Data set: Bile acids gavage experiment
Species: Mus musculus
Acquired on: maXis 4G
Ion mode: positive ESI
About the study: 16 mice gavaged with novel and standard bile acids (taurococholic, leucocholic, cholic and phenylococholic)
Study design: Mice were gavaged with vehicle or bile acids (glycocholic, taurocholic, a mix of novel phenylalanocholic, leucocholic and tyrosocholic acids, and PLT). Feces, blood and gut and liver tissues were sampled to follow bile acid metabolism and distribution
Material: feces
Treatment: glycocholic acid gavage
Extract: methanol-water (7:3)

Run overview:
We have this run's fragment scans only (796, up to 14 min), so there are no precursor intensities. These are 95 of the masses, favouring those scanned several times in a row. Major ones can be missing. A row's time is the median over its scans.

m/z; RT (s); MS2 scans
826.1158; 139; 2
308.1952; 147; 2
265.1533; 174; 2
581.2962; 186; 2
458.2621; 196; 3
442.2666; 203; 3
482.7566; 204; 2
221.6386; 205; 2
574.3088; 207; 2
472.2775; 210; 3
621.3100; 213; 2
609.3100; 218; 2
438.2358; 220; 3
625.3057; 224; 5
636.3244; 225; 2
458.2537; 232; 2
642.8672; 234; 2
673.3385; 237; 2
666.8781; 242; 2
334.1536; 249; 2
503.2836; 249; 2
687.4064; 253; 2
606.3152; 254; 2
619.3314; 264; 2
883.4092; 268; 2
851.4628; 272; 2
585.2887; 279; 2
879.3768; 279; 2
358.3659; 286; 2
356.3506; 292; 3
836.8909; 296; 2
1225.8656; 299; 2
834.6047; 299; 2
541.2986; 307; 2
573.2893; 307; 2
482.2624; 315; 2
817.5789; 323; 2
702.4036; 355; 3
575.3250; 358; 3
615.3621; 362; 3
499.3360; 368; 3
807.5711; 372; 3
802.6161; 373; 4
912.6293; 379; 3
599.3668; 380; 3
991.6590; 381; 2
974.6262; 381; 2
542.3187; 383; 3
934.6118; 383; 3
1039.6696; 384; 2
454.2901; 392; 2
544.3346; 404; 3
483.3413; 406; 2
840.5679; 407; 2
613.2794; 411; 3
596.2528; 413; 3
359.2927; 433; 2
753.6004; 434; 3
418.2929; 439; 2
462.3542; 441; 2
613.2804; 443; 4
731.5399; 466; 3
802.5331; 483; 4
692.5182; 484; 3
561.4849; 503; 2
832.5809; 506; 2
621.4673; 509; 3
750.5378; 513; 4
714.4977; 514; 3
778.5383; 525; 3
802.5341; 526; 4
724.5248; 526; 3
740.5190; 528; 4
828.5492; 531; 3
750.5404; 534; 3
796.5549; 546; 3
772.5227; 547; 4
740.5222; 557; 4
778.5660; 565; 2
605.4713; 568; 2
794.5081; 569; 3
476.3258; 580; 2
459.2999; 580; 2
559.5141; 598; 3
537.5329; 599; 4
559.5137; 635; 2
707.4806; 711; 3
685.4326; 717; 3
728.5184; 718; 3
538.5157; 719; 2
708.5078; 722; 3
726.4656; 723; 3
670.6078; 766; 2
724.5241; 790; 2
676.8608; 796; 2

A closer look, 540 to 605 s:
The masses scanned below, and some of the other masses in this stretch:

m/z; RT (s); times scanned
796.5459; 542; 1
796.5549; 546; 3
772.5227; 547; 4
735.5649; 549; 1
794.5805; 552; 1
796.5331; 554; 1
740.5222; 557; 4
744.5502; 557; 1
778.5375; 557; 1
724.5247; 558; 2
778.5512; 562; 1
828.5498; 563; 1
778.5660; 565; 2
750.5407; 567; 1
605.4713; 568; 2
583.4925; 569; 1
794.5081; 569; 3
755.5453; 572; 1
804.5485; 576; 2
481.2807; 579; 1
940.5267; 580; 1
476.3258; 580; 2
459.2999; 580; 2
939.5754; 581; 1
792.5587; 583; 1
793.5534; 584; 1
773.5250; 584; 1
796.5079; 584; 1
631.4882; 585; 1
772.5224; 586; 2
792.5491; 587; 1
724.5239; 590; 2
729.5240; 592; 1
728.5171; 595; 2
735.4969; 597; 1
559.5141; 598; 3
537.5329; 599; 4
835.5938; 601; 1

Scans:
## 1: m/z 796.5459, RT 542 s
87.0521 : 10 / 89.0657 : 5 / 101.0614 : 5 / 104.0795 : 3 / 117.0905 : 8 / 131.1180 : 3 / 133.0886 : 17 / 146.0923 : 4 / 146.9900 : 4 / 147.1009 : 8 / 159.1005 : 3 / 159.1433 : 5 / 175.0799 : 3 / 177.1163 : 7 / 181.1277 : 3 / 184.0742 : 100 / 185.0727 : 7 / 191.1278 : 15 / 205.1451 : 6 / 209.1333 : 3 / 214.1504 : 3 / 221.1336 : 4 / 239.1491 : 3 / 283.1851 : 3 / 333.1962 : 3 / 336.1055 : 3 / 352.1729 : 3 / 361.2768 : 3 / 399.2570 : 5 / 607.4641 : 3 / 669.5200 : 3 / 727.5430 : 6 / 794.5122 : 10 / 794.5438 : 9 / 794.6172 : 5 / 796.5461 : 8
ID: Likely formula C44H78NO9P ([M+H]+, ion C44H79NO9P+). Confidence 0.75.

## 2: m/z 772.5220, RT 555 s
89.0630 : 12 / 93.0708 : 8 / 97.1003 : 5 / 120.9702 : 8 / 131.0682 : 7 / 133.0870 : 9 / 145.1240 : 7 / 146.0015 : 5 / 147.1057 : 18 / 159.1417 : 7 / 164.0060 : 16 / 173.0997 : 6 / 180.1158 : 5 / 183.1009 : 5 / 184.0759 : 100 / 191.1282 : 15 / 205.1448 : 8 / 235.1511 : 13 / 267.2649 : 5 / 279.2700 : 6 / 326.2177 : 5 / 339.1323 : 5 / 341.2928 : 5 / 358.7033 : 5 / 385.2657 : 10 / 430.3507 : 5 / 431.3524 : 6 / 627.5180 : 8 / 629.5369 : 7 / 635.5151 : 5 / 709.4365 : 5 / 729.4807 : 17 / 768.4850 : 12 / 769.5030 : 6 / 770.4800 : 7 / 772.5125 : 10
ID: Best ion formula, uncertain: C45H75NO7P+.

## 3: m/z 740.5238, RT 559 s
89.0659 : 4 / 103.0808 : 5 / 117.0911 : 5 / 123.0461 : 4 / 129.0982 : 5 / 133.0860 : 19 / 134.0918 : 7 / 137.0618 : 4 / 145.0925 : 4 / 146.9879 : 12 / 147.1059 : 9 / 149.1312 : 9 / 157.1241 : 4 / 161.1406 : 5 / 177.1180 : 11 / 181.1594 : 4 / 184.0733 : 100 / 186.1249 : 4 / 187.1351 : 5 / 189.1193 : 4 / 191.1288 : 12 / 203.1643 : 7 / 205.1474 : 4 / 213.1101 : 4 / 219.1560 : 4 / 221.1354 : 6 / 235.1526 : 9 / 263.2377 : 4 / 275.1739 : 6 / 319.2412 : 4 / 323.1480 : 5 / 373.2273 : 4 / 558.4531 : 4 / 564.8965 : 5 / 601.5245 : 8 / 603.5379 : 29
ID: Best ion formula, uncertain: C41H75NO8P+.

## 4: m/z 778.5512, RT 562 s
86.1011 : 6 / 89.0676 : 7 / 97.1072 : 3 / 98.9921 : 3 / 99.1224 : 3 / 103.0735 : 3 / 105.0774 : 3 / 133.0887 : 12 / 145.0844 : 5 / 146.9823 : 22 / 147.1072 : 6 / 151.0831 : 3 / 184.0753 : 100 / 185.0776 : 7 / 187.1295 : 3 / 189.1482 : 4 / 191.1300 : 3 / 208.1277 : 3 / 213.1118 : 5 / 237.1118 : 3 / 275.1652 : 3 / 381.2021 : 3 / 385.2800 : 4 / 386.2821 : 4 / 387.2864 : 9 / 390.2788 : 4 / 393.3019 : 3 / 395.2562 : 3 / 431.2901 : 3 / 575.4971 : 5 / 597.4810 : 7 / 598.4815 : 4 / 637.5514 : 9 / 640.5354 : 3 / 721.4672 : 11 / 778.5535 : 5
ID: Likely the lipid PC 33:1;O2 (C41H80NO10P, [M+H]+). Confidence 0.73.

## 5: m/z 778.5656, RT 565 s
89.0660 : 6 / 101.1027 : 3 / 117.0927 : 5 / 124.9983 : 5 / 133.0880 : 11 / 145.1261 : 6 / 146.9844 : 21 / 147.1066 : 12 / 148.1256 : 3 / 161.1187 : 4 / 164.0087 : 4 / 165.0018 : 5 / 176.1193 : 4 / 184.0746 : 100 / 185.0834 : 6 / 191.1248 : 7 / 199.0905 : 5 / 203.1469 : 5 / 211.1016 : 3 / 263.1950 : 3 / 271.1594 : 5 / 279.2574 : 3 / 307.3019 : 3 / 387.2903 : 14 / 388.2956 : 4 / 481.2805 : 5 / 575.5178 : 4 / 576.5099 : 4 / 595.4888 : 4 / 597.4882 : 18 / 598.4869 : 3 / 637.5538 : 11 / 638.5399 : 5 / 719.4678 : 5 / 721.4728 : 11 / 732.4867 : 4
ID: Losses from the precursor: C2H8NO4P to 637.5538. Best ion formula, uncertain: C45H81NO7P+. Confidence 0.58.

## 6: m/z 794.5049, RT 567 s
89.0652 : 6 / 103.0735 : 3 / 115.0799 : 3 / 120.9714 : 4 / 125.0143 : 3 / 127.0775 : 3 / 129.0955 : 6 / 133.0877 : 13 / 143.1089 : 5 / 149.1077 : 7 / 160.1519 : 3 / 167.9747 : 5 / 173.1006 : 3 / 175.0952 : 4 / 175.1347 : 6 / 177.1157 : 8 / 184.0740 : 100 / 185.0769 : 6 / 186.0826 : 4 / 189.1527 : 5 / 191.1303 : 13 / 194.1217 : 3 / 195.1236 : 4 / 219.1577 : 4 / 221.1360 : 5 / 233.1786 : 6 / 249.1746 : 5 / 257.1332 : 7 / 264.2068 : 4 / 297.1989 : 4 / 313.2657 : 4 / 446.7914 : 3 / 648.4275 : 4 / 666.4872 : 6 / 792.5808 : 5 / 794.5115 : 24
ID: Best ion formula, uncertain: C42H78KNO8P+. This ion alone may not settle the call. Confidence 0.51.

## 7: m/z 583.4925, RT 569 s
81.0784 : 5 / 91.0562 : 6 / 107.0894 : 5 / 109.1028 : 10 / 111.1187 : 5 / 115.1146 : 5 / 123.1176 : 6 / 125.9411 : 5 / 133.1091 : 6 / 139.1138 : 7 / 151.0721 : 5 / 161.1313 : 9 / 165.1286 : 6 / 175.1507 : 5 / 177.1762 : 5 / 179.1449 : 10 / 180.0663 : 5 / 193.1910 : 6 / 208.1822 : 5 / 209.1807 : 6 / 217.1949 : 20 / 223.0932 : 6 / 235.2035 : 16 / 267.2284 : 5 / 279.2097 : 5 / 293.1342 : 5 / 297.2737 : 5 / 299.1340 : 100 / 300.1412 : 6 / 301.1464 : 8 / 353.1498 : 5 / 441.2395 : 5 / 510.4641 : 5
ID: Fragments with one fitting formula: 165.1286 C11H17O+, 123.1176 C9H15+. No confident formula. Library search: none.

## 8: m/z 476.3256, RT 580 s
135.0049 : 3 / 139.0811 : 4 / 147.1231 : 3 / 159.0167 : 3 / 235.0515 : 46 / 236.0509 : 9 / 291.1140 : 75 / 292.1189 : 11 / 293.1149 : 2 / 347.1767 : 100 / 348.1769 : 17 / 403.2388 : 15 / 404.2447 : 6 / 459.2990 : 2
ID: [M+NH4]+ of C28H43O3P; best candidate, uncertain: bis(2,4-ditert-butylphenyl) hydrogen phosphite, CC(C)(C)c1ccc(OP(O)Oc2ccc(C(C)(C)C)cc2C(C)(C)C)c(C(C)(C)C)c1. Confidence 0.57. Likely class: Benzene and substituted derivatives.
Ranked candidates for C28H43O3P [M+NH4]+:
bis(2,4-ditert-butylphenyl) hydrogen phosphite, CC(C)(C)c1ccc(OP(O)Oc2ccc(C(C)(C)C)cc2C(C)(C)C)c(C(C)(C)C)c1: 57%
something else: 43%

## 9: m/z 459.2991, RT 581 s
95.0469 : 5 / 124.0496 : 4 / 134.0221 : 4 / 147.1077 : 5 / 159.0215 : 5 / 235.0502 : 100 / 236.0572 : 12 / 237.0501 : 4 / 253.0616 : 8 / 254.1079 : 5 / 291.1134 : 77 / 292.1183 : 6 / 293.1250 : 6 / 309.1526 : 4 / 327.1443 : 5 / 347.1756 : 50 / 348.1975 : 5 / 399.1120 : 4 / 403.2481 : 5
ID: Appears at about the same time as scan 8, and together they fit one molecule, C28H43O3P, as [M+NH4]+ there and [M+H]+ here. That would make the ion C28H44O3P+.

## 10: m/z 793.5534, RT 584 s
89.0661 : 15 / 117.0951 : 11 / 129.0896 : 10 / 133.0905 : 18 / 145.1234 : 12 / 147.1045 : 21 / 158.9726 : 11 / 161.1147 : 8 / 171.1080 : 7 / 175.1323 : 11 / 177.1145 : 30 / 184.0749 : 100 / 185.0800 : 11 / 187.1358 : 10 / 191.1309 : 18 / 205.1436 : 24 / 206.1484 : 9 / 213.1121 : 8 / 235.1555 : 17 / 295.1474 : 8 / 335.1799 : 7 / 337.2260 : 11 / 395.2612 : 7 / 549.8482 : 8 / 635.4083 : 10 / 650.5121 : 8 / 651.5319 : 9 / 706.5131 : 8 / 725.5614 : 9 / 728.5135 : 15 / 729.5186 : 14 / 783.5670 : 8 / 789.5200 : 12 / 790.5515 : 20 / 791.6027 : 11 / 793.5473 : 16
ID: Best ion formula, uncertain: C45H79NO8P+.

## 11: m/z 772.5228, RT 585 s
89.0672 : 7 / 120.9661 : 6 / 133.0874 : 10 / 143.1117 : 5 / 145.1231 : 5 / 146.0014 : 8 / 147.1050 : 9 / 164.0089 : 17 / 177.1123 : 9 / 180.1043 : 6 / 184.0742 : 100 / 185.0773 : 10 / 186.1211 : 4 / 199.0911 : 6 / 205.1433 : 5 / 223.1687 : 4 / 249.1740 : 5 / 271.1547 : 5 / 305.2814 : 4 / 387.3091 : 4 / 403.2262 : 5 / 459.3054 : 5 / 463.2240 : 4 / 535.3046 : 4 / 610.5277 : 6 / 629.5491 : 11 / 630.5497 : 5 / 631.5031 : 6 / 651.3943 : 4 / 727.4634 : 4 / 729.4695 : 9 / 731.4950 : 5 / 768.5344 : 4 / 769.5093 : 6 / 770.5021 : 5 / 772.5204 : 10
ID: Best ion formula, uncertain: C45H75NO7P+. Confidence 0.69.

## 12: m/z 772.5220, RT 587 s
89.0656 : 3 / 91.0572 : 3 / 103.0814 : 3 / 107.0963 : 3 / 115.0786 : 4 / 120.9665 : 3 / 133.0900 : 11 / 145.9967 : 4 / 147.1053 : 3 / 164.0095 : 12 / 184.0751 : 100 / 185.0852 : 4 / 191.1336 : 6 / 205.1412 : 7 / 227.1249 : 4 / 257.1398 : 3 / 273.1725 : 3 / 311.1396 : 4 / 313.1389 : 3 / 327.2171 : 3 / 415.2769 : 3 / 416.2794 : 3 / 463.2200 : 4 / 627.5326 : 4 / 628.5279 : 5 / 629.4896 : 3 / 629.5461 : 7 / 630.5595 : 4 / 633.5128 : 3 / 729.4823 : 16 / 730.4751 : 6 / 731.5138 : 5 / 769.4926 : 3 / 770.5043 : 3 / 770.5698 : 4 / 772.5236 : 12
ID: Best ion formula, uncertain: C45H75NO7P+. Confidence 0.62.

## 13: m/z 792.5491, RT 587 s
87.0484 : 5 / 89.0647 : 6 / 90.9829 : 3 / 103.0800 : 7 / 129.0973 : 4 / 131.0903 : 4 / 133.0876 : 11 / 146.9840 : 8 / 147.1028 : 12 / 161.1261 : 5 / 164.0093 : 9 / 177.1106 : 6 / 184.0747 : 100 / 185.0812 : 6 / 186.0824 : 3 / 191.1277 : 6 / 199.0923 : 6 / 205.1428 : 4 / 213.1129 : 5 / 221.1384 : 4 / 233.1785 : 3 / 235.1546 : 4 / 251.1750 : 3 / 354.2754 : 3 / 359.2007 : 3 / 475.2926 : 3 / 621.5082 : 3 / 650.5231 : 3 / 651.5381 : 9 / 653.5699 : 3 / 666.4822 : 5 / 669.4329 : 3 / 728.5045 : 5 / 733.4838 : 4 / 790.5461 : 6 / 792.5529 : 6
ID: Likely formula C45H78NO8P ([M+H]+, ion C45H79NO8P+). Confidence 0.87. Likely class: Glycerophospholipids.

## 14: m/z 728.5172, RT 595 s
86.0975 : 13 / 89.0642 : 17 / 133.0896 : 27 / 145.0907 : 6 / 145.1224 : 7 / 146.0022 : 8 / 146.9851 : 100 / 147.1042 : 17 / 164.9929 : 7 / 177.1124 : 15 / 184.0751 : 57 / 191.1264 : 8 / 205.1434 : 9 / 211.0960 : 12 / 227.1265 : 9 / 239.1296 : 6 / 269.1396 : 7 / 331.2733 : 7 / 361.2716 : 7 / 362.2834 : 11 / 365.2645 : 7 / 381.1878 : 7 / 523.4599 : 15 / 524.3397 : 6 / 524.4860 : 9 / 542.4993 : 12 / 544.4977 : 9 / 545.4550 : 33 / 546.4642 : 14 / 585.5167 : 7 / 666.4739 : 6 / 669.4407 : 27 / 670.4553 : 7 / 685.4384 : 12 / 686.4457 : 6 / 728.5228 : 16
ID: A weak lead: PC 32:3, C40H74NO8P, [M+H]+. Confidence 0.58.

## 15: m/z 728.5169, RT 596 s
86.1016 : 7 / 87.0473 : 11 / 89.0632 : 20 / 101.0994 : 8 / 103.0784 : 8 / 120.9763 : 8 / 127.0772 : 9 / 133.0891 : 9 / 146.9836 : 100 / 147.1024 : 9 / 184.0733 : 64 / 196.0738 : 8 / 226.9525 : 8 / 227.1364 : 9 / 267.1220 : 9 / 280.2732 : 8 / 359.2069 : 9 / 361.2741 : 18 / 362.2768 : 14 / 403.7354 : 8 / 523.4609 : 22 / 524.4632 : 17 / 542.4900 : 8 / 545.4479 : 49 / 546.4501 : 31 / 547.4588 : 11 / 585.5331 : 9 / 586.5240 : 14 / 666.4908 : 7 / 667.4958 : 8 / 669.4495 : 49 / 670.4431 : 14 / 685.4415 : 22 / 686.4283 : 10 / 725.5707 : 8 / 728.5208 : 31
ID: Losses from the precursor: C3H9N to 669.4495. A weak lead: PC 32:3, C40H74NO8P, [M+H]+. Confidence 0.58.

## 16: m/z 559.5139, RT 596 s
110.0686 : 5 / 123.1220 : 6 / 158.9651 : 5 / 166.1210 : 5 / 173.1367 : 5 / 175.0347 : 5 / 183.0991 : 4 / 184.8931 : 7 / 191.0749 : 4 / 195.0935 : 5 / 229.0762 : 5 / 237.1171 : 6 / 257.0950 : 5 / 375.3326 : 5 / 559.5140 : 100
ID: Best ion formula, uncertain: C34H68N2NaO2+. This ion alone may not settle the call.

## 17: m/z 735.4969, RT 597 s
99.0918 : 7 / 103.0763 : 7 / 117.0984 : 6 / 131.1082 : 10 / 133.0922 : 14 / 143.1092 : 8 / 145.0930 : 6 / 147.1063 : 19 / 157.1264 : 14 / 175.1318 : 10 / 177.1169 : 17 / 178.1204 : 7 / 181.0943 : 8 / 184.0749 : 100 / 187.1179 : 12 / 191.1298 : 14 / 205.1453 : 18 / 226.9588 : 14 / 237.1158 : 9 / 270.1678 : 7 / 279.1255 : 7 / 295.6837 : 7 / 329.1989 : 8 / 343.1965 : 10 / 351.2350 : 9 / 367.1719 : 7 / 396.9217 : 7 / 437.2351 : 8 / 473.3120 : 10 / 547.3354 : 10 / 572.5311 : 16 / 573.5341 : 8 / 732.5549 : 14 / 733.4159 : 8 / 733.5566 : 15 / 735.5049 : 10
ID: Fragments with one fitting formula: 103.0763 C5H11O2+, 99.0918 C5H11N2+. No confident formula. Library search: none.

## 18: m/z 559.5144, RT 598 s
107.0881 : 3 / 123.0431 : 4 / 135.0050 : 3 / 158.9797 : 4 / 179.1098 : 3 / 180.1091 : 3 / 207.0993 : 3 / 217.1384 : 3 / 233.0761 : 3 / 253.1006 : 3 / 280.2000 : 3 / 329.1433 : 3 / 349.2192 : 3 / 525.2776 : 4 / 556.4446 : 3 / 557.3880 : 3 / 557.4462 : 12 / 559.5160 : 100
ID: Ion formula C34H68N2NaO2+; adduct and structure open. This ion alone may not settle the call.

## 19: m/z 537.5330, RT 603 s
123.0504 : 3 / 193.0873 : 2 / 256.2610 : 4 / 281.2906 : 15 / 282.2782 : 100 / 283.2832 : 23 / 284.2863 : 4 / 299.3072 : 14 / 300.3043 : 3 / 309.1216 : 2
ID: [M+H]+ of C34H68N2O2; a weak lead is N-[2-(hexadecanoylamino)ethyl]hexadecanamide, CCCCCCCCCCCCCCCC(=O)NCCNC(=O)CCCCCCCCCCCCCCC or something close to it. A better scan would help confirm this. Confidence 0.70.

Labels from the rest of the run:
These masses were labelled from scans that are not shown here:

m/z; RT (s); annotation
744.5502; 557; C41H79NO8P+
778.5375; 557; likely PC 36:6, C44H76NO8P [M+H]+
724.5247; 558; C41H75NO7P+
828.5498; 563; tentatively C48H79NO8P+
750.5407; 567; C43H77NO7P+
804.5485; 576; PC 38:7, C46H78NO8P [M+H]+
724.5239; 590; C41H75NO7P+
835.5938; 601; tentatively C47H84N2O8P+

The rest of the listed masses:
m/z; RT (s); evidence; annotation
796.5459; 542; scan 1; probably C44H78NO9P [M+H]+
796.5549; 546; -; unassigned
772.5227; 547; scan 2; tentatively C45H75NO7P+
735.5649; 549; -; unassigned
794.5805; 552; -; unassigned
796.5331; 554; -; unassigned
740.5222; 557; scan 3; tentatively C41H75NO8P+
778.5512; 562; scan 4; likely PC 33:1;O2, C41H80NO10P [M+H]+
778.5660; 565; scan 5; tentatively C45H81NO7P+
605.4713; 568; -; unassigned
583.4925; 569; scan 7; unassigned
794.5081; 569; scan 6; tentatively C42H78KNO8P+
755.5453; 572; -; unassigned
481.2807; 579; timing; probably [M+Na]+ of the molecule that gives 476.3258 (C28H43O3P), usually a lab contaminant
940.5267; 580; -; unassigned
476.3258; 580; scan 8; tentatively bis(2,4-ditert-butylphenyl) hydrogen phosphite, C28H43O3P [M+NH4]+, usually a lab contaminant
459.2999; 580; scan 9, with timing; probably [M+H]+ of the molecule that gives 476.3258 (C28H43O3P), usually a lab contaminant
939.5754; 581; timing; probably [2M+Na]+ of the molecule that gives 476.3258 (C28H43O3P), usually a lab contaminant
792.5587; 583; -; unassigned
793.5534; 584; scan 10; perhaps an isotope peak of C45H79NO8P+
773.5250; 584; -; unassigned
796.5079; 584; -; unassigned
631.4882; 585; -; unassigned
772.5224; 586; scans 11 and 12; tentatively C45H75NO7P+
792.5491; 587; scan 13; probably C45H78NO8P [M+H]+
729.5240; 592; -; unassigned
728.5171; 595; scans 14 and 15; tentatively PC 32:3, C40H74NO8P [M+H]+
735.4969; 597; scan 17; unassigned
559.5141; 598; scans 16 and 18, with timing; probably [M+Na]+ of the molecule that gives 537.5329 (tentatively N-[2-(hexadecanoylamino)ethyl]hexadecanamide or an isomer), usually a lab contaminant
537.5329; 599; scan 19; tentatively N-[2-(hexadecanoylamino)ethyl]hexadecanamide or an isomer, C34H68N2O2 [M+H]+, usually a lab contaminant

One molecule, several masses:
- At 580 s, 4 masses probably come from one molecule, tentatively bis(2,4-ditert-butylphenyl) hydrogen phosphite (C28H43O3P), usually a lab contaminant: 476.3258 [M+NH4]+, 459.2999 [M+H]+, 481.2807 [M+Na]+ and 939.5754 [2M+Na]+.
- At 599 s, 2 masses probably come from one molecule, tentatively N-[2-(hexadecanoylamino)ethyl]hexadecanamide or an isomer (C34H68N2O2), usually a lab contaminant: 537.5329 [M+H]+ and 559.5141 [M+Na]+.